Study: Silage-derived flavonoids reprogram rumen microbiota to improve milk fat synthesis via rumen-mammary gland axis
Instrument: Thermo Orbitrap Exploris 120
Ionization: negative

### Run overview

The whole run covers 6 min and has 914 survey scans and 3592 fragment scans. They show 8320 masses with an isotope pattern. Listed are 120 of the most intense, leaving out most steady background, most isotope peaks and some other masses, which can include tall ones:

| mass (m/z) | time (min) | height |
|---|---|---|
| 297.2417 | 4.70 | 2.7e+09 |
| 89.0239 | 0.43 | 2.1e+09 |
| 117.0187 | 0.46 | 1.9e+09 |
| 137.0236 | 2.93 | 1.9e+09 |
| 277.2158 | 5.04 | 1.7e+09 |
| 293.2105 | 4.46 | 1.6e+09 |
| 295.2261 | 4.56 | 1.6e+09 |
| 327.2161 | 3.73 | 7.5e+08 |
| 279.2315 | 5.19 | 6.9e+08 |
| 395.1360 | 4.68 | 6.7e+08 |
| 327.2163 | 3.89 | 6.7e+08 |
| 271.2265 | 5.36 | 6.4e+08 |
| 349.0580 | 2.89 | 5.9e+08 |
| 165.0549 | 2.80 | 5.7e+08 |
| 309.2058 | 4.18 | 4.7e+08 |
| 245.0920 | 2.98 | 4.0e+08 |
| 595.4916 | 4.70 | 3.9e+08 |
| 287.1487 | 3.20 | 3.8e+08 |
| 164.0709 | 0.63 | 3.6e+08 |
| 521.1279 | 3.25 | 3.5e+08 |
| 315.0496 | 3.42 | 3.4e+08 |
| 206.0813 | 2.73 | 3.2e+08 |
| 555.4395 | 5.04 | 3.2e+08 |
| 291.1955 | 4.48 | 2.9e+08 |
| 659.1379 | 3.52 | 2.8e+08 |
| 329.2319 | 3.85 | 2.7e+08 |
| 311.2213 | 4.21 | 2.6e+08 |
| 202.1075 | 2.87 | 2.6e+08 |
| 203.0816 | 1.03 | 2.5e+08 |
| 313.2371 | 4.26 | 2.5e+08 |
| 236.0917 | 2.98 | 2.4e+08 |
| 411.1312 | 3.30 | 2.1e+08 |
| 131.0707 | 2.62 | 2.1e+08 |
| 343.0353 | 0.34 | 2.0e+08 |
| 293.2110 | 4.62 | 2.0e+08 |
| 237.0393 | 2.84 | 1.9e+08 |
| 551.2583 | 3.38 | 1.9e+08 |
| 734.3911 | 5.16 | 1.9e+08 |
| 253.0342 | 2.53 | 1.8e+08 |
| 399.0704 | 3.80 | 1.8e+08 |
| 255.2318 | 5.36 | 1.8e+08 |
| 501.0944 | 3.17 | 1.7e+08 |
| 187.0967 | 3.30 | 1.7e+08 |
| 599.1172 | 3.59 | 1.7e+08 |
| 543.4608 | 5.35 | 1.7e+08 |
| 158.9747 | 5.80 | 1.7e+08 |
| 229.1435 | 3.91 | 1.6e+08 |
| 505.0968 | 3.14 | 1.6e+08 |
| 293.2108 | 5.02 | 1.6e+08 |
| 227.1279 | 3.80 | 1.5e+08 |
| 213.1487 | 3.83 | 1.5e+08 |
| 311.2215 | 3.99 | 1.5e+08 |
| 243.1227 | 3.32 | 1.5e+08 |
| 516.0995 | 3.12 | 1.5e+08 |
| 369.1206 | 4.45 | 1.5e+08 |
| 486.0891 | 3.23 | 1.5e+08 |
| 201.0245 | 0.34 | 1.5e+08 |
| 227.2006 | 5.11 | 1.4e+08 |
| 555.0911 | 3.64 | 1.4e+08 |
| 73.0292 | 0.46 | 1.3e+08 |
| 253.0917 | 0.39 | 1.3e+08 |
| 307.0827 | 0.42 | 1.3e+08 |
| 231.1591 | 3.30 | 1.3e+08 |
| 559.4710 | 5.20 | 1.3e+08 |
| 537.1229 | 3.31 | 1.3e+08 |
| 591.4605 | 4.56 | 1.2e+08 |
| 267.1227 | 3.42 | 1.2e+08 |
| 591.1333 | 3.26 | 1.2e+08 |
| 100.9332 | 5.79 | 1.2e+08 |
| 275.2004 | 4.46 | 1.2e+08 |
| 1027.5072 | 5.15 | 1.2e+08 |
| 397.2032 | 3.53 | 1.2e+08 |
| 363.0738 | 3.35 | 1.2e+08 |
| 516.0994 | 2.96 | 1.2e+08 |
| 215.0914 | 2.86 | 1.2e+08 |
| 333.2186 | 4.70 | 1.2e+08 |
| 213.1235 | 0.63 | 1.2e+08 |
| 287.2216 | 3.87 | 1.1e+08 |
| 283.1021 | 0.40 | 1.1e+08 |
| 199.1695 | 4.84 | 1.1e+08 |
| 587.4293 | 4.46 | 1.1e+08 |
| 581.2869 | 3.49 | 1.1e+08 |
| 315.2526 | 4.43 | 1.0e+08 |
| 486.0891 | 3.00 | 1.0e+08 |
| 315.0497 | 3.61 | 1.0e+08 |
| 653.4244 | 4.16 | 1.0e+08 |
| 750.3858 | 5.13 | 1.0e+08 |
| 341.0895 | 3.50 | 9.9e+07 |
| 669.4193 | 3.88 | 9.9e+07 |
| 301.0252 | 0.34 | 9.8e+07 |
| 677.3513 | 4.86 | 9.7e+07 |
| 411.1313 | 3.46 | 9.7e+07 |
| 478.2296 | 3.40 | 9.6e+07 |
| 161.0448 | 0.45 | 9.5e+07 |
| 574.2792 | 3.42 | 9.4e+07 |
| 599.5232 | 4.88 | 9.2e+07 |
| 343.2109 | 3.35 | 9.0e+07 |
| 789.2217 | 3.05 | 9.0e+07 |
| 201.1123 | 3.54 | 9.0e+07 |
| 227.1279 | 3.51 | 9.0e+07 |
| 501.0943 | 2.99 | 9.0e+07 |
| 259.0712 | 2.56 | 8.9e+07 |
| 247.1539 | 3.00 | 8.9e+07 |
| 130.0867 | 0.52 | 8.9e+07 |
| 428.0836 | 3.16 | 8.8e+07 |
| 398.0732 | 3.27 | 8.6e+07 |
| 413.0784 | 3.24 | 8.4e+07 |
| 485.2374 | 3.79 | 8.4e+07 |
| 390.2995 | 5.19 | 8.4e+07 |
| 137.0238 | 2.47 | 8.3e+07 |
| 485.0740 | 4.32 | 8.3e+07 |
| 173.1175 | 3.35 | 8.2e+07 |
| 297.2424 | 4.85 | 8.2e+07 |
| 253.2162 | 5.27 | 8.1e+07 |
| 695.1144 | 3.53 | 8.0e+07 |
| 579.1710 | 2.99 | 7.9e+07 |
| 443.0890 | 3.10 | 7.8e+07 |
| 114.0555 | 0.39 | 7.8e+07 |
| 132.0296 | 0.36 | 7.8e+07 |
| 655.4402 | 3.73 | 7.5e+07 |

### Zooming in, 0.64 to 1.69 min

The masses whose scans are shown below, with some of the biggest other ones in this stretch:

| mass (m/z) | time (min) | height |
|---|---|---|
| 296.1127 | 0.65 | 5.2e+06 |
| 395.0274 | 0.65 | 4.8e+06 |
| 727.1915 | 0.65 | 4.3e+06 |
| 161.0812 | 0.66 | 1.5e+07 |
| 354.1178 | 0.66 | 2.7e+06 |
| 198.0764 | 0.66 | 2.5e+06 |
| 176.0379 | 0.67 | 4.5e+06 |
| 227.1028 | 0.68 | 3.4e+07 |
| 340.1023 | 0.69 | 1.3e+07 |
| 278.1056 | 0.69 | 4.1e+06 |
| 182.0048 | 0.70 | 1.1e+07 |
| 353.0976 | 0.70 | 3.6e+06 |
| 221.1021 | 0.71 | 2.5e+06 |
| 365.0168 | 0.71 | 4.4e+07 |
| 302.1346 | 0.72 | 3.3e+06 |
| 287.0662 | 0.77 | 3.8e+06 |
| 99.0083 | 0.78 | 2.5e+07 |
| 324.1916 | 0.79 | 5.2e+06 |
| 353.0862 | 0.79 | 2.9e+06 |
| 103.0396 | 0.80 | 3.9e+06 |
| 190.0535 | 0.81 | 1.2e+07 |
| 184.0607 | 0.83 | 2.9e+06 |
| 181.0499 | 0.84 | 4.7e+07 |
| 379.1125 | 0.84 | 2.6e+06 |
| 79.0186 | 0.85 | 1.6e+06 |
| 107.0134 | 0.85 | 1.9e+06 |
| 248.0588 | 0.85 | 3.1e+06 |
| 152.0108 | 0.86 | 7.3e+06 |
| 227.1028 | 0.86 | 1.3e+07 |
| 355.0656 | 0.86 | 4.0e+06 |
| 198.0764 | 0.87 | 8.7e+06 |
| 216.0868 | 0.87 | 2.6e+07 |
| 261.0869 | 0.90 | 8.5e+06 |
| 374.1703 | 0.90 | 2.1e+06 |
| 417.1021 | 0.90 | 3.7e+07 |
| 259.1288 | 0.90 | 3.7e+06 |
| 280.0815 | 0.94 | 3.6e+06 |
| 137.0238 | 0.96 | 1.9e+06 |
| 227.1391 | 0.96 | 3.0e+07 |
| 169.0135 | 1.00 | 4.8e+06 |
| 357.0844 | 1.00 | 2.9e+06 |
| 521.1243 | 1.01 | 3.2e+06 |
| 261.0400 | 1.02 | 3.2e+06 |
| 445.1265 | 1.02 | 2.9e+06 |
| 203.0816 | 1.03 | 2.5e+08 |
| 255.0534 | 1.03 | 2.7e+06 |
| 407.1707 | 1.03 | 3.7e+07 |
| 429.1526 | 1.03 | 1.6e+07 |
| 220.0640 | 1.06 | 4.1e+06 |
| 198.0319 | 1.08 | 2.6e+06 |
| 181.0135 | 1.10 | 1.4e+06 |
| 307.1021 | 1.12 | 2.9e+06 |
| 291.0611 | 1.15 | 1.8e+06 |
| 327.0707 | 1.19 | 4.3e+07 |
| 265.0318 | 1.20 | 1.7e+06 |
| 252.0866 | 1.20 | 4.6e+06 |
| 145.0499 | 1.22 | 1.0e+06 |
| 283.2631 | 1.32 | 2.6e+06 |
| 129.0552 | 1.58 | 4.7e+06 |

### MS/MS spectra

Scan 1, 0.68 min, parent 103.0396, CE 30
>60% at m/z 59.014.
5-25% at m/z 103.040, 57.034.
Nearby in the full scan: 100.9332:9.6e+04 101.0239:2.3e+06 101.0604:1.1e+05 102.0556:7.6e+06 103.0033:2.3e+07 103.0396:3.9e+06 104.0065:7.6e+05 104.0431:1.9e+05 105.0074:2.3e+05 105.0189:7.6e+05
Composition C4H7O3-; not identified further.
Peak assignments:
  103.040 C4H7O3- (precursor)
  59.014 C2H3O2- (loss of C2H4O)
  57.034 C3H5O- (loss of CH2O2)

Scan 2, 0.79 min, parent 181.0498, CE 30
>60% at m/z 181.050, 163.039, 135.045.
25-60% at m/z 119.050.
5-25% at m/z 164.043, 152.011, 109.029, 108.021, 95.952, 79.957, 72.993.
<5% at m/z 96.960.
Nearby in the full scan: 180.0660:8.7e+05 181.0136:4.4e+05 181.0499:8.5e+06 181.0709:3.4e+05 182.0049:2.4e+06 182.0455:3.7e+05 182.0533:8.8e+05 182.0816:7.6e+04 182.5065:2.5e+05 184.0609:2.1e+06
[M-H]-, C9H10O4, Oc1ccc(CC(O)C(=O)O)cc1, Hydroxyphenyllactic acid [level 2].
Peak assignments:
  181.050 C9H9O4- (precursor)
  163.039 C9H7O3- (loss of H2O)
  135.045 C8H7O2- (loss of CH2O2)
  119.050 C8H7O- (loss of CH2O3)
  72.993 C2HO3-

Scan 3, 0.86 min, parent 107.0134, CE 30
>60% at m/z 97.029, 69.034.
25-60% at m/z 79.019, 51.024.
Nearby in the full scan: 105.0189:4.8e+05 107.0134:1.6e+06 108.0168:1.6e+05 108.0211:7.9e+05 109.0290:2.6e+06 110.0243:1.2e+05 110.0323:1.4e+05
Ion C6H3O2-, likely [M-H]- of C6H4O2; structure open. Some main peaks are unassigned, so the spectrum may be mixed.

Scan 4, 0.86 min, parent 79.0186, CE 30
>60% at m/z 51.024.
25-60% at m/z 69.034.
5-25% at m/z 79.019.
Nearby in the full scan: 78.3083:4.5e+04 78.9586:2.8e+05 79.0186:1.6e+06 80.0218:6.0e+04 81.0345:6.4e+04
Comes out with scan 3, which has this ion among its fragments, so it may be a piece formed before the scan. From this scan alone: Ion C5H3O-, likely [M-H]- of C5H4O; structure open.
Peak assignments:
  79.019 C5H3O- (precursor)
  51.024 C4H3- (loss of CO)

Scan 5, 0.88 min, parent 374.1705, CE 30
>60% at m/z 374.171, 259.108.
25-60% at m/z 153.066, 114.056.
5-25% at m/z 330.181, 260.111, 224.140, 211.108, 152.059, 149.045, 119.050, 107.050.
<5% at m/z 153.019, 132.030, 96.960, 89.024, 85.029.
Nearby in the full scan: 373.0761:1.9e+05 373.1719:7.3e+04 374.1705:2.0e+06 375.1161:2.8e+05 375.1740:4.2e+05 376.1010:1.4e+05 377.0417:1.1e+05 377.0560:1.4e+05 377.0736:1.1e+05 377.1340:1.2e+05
Tentatively Tyr-Pro-Pro, NC(Cc1ccc(O)cc1)C(=O)N1CCCC1C(=O)N1CCCC1C(=O)O or a related isomer (C19H25N3O5, [M-H]-).
Possible structures for C19H25N3O5 [M-H]- (probability):
  Tyr-Pro-Pro, NC(Cc1ccc(O)cc1)C(=O)N1CCCC1C(=O)N1CCCC1C(=O)O 0.43
  none of these 0.57
Peak assignments:
  374.171 C19H24N3O5- (precursor)
  330.181 C18H24N3O3- (loss of CO2)
  259.108 C14H15N2O3-
  224.140 C11H18N3O2-
  211.108 C10H15N2O3-
  153.066 C7H9N2O2-
  153.019 C7H5O4-
  152.059 C7H8N2O2-•
  149.045 C5H9O5-
  132.030 C4H6NO4-
  119.050 C8H7O-
  114.056 C5H8NO2-
  107.050 C7H7O-
  89.024 C3H5O3-
  85.029 C4H5O2-

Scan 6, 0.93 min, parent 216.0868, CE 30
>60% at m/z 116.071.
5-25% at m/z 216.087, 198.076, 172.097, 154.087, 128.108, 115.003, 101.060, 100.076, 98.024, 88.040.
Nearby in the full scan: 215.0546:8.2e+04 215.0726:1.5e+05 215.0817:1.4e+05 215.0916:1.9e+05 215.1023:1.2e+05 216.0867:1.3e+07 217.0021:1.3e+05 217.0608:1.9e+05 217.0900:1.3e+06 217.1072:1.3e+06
Level 3: related to the [M-H]- ion of 2-(3-carboxypropanoylamino)-3-methylpentanoic acid, CCC(C)C(N=C(O)CCC(=O)O)C(=O)O, with -CH2 (-14.0157 Da). Formula C9H15NO5, [M-H]-. Likely change: one CH2 fewer (demethylated form or lower homolog). The formula is firmer than the structure.
Peak assignments:
  216.087 C9H14NO5- (precursor)
  198.076 C9H12NO4- (loss of H2O)
  154.087 C8H12NO2- (loss of CH2O3)
  128.108 C7H14NO- (loss of C2O4)
  116.071 C5H10NO2-
  98.024 C4H4NO2-

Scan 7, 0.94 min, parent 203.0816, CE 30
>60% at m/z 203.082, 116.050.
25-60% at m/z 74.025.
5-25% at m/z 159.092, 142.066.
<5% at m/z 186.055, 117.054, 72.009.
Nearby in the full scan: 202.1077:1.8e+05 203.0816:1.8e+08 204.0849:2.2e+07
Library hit: Tryptophan; C11H12N2O2; [M-H]-; NC(Cc1c[nH]c2ccccc12)C(=O)O. Regioisomers cannot be ruled out by MS2.
Peak assignments:
  203.082 C11H11N2O2- (precursor)
  186.055 C11H8NO2- (loss of NH3)
  159.092 C10H11N2- (loss of CO2)
  142.066 C10H8N- (loss of CH3NO2)
  116.050 C8H6N- (piece *c1c[nH]c2ccccc12)
  74.025 C2H4NO2- glycinate
  72.009 C2H2NO2-

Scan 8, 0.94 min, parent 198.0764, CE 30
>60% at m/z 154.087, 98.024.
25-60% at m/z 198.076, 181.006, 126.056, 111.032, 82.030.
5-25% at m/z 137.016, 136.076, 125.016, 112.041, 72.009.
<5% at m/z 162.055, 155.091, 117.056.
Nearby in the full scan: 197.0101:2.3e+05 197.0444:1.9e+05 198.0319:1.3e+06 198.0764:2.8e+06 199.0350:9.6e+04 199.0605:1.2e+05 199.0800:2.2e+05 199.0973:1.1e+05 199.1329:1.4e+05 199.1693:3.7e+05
Appears at about the same time as scan 6, and together they fit one molecule, C9H15NO5, as [M-H]- there and [M-H-H2O]- here. So this ion is probably C9H12NO4-.
Peak assignments:
  198.076 C9H12NO4- (precursor)
  162.055 C9H8NO2- (loss of 2 H2O)
  154.087 C8H12NO2- (loss of CO2)
  136.076 C8H10NO- (loss of CH2O3)
  126.056 C6H8NO2- (loss of C3H4O2)
  117.056 C5H9O3- (loss of C4H3NO)
  112.041 C5H6NO2- (loss of C4H6O2)
  111.032 C5H5NO2-•
  98.024 C4H4NO2-
  82.030 C4H4NO-
  72.009 C2H2NO2-

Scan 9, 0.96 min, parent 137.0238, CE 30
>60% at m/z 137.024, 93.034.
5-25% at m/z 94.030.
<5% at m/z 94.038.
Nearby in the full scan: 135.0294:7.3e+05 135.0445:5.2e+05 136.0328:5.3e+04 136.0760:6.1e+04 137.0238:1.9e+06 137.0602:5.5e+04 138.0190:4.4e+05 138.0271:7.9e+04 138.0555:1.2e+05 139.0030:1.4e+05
Composition C7H5O3-; not identified further. Possibly formed in the source.
Peak assignments:
  137.024 C7H5O3- (precursor)
  93.034 C6H5O- (loss of CO2)

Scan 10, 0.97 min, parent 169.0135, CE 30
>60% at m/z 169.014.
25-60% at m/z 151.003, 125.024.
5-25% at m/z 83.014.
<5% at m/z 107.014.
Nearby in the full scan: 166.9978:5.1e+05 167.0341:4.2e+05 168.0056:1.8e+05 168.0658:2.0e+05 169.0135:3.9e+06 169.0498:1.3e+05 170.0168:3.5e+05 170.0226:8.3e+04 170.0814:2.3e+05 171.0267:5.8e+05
Composition C7H5O5-; not identified further.
Peak assignments:
  169.014 C7H5O5- (precursor)
  125.024 C6H5O3- (loss of CO2)
  83.014 C4H3O2- (loss of C3H2O3)

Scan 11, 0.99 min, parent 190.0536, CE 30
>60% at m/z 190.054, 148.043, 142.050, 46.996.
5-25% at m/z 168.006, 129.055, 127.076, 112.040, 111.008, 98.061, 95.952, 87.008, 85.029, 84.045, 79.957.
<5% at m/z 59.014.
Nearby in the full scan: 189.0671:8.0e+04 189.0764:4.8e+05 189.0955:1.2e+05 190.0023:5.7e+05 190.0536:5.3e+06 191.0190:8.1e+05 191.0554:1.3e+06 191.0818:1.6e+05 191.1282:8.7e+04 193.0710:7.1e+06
[M-H]- of N-acetyl-dl-methionine (C7H13NO3S); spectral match. CSCCC(NC(C)=O)C(=O)O Regioisomers cannot be ruled out by MS2.
Peak assignments:
  190.054 C7H12NO3S- (precursor)
  148.043 C5H10NO2S- (loss of C2H2O)
  142.050 C6H8NO3- (loss of CH4S)
  112.040 C5H6NO2- (loss of C2H6OS)
  98.061 C5H8NO- (loss of C2H4O2S)
  84.045 C4H6NO-
  46.996 CH3S-

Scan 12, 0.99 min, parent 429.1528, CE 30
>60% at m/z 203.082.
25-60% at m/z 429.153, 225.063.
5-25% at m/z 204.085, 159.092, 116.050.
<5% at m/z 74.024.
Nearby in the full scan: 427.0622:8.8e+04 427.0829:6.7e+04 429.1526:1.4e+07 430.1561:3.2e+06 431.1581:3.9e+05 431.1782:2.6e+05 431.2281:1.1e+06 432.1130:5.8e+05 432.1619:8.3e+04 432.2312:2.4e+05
Comes out with scan 7, and the two masses fit one molecule, C11H12N2O2, as [M-H]- there and [2M+Na-2H]- here. [2M+Na-2H]-, C11H12N2O2, NC(Cc1c[nH]c2ccccc12)C(=O)O, Tryptophan [level 2] No standard was run, so an isomer is possible.
Peak assignments:
  429.153 C22H22N4NaO4- (precursor)
  225.063 C11H10N2NaO2-
  203.082 C11H11N2O2-
  159.092 C10H11N2- (piece *C(N)Cc1c[nH]c2ccccc12)
  116.050 C8H6N- (piece *c1c[nH]c2ccccc12)

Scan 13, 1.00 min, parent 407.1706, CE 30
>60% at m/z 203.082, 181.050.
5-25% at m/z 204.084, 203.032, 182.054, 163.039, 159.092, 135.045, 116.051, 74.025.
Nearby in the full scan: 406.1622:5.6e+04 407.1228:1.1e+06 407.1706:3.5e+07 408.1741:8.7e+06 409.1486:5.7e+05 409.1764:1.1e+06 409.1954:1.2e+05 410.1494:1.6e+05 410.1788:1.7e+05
Elutes with scan 7, and the two masses fit one molecule, C11H12N2O2, as [M-H]- there and [2M-H]- here. So this ion is probably C22H23N4O4-.
Peak assignments:
  203.082 C11H11N2O2-
  181.050 C9H9O4-
  163.039 C9H7O3-
  159.092 C10H11N2-
  135.045 C8H7O2-
  116.051 C8H6N-
  74.025 C2H4NO2-

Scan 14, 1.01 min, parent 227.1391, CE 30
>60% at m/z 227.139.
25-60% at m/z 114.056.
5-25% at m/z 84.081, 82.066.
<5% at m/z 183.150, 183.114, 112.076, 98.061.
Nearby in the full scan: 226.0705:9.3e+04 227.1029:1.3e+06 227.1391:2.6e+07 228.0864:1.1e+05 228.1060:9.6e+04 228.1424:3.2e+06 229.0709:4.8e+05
Composition C11H19N2O3-; not identified further. Class: Carboxylic acids and derivatives.
Peak assignments:
  227.139 C11H19N2O3- (precursor)
  183.150 C10H19N2O- (loss of CO2)
  183.114 C9H15N2O2- (loss of C2H4O)
  114.056 C5H8NO2-
  112.076 C6H10NO-
  98.061 C5H8NO-
  84.081 C5H10N-
  82.066 C5H8N-

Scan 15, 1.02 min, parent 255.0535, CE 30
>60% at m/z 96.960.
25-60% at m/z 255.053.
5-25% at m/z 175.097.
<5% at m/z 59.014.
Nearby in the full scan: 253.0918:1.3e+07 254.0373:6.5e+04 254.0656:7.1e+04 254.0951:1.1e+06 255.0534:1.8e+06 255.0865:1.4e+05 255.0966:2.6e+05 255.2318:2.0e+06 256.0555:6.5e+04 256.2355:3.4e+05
Ion C8H15O7S-, likely [M-H]- of C8H16O7S; structure open.
Peak assignments:
  255.053 C8H15O7S- (precursor)
  175.097 C8H15O4- (loss of SO3)
  96.960 HO4S-
  59.014 C2H3O2-

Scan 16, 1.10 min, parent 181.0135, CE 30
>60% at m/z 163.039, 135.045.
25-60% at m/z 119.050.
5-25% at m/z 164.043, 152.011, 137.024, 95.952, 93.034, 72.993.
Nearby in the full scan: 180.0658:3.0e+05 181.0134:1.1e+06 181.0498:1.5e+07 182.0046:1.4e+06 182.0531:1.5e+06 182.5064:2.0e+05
Composition C8H5O5-; not identified further. Some main peaks are unassigned, so the spectrum may be mixed. The spectrum may be mixed.

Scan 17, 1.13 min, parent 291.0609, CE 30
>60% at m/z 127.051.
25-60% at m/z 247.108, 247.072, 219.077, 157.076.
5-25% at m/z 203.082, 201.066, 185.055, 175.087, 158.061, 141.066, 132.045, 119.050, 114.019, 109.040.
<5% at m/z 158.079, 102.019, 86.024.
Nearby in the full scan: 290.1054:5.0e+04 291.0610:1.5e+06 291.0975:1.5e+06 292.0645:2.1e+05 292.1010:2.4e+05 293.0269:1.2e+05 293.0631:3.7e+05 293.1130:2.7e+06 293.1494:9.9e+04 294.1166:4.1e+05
Ion C13H11N2O6-, likely [M-H]- of C13H12N2O6; structure open.
Peak assignments:
  247.072 C12H11N2O4- (loss of CO2)
  219.077 C11H11N2O3- (loss of C2O3)
  203.082 C11H11N2O2- (loss of C2O4)
  201.066 C11H9N2O2- (loss of C2H2O4)
  175.087 C10H11N2O-
  158.061 C10H8NO-
  157.076 C10H9N2-
  132.045 C8H6NO-
  127.051 C5H7N2O2-
  119.050 C8H7O-
  114.019 C4H4NO3-
  109.040 C5H5N2O-
  102.019 C3H4NO3-
  86.024 C3H4NO2-

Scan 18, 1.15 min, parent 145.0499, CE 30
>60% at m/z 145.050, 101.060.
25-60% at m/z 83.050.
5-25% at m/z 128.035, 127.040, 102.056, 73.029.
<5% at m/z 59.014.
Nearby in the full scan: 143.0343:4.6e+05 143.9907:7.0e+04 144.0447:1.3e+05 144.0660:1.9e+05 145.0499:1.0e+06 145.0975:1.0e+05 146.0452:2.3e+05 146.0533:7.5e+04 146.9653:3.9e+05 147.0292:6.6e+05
Composition C6H9O4-; not identified further. Class: Fatty Acyls.
Peak assignments:
  145.050 C6H9O4- (precursor)
  127.040 C6H7O3- (loss of H2O)
  101.060 C5H9O2- (loss of CO2)
  83.050 C5H7O- (loss of CH2O3)
  73.029 C3H5O2- (loss of C3H4O2)
  59.014 C2H3O2- (loss of C4H6O2)

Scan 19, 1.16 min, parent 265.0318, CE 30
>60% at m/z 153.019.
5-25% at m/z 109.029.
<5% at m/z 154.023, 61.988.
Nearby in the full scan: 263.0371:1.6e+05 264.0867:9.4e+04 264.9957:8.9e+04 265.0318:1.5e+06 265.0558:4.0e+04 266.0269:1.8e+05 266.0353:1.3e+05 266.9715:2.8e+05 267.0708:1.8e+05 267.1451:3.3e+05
By mass alone: 109.029 C6H5O2-.

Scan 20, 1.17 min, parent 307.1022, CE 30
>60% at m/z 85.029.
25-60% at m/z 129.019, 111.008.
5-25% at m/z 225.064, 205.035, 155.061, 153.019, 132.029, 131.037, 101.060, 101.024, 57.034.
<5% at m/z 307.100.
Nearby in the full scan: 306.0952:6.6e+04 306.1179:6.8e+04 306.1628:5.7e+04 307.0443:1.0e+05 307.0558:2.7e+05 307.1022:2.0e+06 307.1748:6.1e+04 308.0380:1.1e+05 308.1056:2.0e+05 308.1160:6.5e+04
Ion C12H19O9-, likely [M-H]- of C12H20O9; structure open.
Peak assignments:
  307.100 C12H19O9- (precursor)
  205.035 C7H9O7-
  153.019 C7H5O4-
  129.019 C5H5O4-
  111.008 C5H3O3-
  101.060 C5H9O2-
  101.024 C4H5O3-
  85.029 C4H5O2-
  57.034 C3H5O-

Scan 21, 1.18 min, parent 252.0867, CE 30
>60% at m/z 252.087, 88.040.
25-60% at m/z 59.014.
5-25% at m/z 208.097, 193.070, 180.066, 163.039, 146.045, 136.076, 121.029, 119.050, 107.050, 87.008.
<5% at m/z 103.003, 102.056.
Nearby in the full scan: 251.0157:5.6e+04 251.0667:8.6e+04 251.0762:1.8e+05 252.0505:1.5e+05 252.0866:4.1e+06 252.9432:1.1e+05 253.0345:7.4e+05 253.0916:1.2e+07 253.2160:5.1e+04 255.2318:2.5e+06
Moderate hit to N-Lactoyl-tyrosine (N-Lac-Tyr), CC(O)C(O)=NC(Cc1ccc(O)cc1)C(=O)O; C12H15NO5 as [M-H]-. The formula is firmer than the structure.
Peak assignments:
  252.087 C12H14NO5- (precursor)
  208.097 C11H14NO3- (loss of CO2)
  180.066 C9H10NO3- (loss of C3H4O2)
  163.039 C9H7O3- (loss of C3H7NO2)
  146.045 C5H8NO4-
  136.076 C8H10NO-
  121.029 C7H5O2-
  119.050 C8H7O-
  107.050 C7H7O-
  102.056 C4H8NO2-
  88.040 C3H6NO2-

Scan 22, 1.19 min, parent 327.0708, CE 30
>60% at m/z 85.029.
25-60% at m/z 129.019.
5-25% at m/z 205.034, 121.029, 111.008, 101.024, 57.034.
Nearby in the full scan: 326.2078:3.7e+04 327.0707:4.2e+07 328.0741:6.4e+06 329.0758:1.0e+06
Ion C14H15O9-, likely [M-H]- of C14H16O9; structure open.
Peak assignments:
  205.034 C7H9O7-
  129.019 C5H5O4-
  121.029 C7H5O2-
  111.008 C5H3O3-
  101.024 C4H5O3-
  85.029 C4H5O2-
  57.034 C3H5O-

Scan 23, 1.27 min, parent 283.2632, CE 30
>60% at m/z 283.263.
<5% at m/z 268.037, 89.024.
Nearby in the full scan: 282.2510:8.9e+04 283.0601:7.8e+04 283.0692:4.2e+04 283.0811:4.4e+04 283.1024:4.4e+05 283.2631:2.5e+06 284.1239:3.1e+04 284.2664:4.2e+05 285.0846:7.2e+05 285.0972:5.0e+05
Composition C18H35O2-; not identified further. This scan alone may not settle the call.

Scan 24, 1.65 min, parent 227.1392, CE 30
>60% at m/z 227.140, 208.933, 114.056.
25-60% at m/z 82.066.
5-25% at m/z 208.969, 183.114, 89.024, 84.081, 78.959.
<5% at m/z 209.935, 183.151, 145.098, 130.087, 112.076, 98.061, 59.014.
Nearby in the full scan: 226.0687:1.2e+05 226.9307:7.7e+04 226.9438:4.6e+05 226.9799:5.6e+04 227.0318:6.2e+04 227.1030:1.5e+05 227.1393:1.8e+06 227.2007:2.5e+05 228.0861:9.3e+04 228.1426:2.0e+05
Ion C11H19N2O3-, likely [M-H]- of C11H20N2O3; structure open. This spectrum alone may not be enough to confirm it.
Peak assignments:
  227.140 C11H19N2O3- (precursor)
  183.114 C9H15N2O2- (loss of C2H4O)
  145.098 C6H13N2O2- (loss of C5H6O)
  130.087 C6H12NO2- (loss of C5H7NO)
  114.056 C5H8NO2-
  112.076 C6H10NO-
  98.061 C5H8NO-
  89.024 C3H5O3-
  84.081 C5H10N-
  82.066 C5H8N-
  59.014 C2H3O2-

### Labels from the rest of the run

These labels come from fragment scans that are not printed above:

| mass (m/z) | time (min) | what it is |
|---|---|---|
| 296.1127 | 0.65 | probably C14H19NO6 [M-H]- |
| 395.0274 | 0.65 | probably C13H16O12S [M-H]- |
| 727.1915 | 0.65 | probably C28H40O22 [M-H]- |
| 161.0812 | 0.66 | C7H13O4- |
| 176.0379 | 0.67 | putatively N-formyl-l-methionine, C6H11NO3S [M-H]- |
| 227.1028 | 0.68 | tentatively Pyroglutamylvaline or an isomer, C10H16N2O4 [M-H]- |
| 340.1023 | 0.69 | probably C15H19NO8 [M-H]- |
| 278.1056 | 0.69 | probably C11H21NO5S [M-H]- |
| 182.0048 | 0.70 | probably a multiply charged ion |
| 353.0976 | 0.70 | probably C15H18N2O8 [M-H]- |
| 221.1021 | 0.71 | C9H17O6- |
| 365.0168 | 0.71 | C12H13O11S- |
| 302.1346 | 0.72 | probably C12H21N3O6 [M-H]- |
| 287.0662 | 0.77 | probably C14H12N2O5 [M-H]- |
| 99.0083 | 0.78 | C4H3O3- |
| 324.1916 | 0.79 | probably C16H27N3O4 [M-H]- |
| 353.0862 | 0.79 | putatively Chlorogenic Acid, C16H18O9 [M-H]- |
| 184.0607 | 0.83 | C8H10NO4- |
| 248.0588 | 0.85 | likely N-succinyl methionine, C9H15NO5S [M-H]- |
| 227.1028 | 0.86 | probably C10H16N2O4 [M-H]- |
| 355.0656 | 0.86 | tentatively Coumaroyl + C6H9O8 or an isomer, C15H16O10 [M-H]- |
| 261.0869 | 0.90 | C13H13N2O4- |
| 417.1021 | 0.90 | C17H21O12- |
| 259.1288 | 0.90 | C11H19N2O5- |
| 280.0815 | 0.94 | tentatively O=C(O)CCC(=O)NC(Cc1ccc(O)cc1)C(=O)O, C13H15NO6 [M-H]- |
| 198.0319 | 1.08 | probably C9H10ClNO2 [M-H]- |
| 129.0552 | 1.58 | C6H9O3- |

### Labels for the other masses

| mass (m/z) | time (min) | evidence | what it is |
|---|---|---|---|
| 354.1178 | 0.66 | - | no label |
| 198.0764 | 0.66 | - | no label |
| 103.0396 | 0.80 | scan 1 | C4H7O3- |
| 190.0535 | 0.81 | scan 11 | putatively N-acetyl-dl-methionine, C7H13NO3S [M-H]- |
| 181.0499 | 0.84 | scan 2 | putatively Hydroxyphenyllactic acid, C9H10O4 [M-H]- |
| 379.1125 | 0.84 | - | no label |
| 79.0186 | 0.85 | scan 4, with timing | C5H3O-, probably an in-source fragment of the molecule that gives 107.0134 (C6H4O2) |
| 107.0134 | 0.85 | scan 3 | probably C6H4O2 [M-H]- (the spectrum may be mixed) |
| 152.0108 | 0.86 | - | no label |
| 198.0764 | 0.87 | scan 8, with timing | probably [M-H-H2O]- of the molecule that gives 216.0868 (C9H15NO5) |
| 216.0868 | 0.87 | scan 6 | probably C9H15NO5 [M-H]- |
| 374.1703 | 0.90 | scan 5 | tentatively Tyr-Pro-Pro or an isomer, C19H25N3O5 [M-H]- |
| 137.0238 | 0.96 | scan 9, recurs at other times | C7H5O3- (perhaps background, or a peak's tail) |
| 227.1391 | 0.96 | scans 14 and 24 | probably C11H20N2O3 [M-H]- |
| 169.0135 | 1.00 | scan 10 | C7H5O5- |
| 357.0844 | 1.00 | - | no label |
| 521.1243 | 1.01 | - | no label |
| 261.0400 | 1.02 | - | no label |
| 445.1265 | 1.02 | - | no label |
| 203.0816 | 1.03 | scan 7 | putatively Tryptophan, C11H12N2O2 [M-H]- |
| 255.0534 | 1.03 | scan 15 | probably C8H16O7S [M-H]- |
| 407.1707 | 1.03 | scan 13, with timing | probably [2M-H]- of the molecule that gives 203.0816 (putatively Tryptophan) |
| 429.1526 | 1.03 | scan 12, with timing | probably [2M+Na-2H]- of the molecule that gives 203.0816 (putatively Tryptophan) |
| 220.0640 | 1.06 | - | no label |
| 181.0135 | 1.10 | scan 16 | probably C8H5O5- (the spectrum may be mixed) |
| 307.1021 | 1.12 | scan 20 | probably C12H20O9 [M-H]- |
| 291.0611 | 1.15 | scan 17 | probably C13H12N2O6 [M-H]- |
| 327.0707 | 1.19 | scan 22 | probably C14H16O9 [M-H]- |
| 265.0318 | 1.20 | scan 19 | no label |
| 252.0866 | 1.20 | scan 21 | tentatively N-Lactoyl-tyrosine (N-Lac-Tyr) or an isomer, C12H15NO5 [M-H]- |
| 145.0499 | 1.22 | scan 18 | C6H9O4- |
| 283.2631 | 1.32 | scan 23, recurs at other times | probably C18H35O2- (perhaps background, or a peak's tail) |

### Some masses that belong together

- At 0.85 min, 2 masses probably come from one molecule, C6H4O2: 107.0134 [M-H]- and 79.0186 fragment.
- At 0.87 min, 2 masses probably come from one molecule, C9H15NO5: 216.0868 [M-H]- and 198.0764 [M-H-H2O]-.
- At 1.03 min, 3 masses probably come from one molecule, putatively Tryptophan (C11H12N2O2): 203.0816 [M-H]-, 407.1707 [2M-H]- and 429.1526 [2M+Na-2H]-.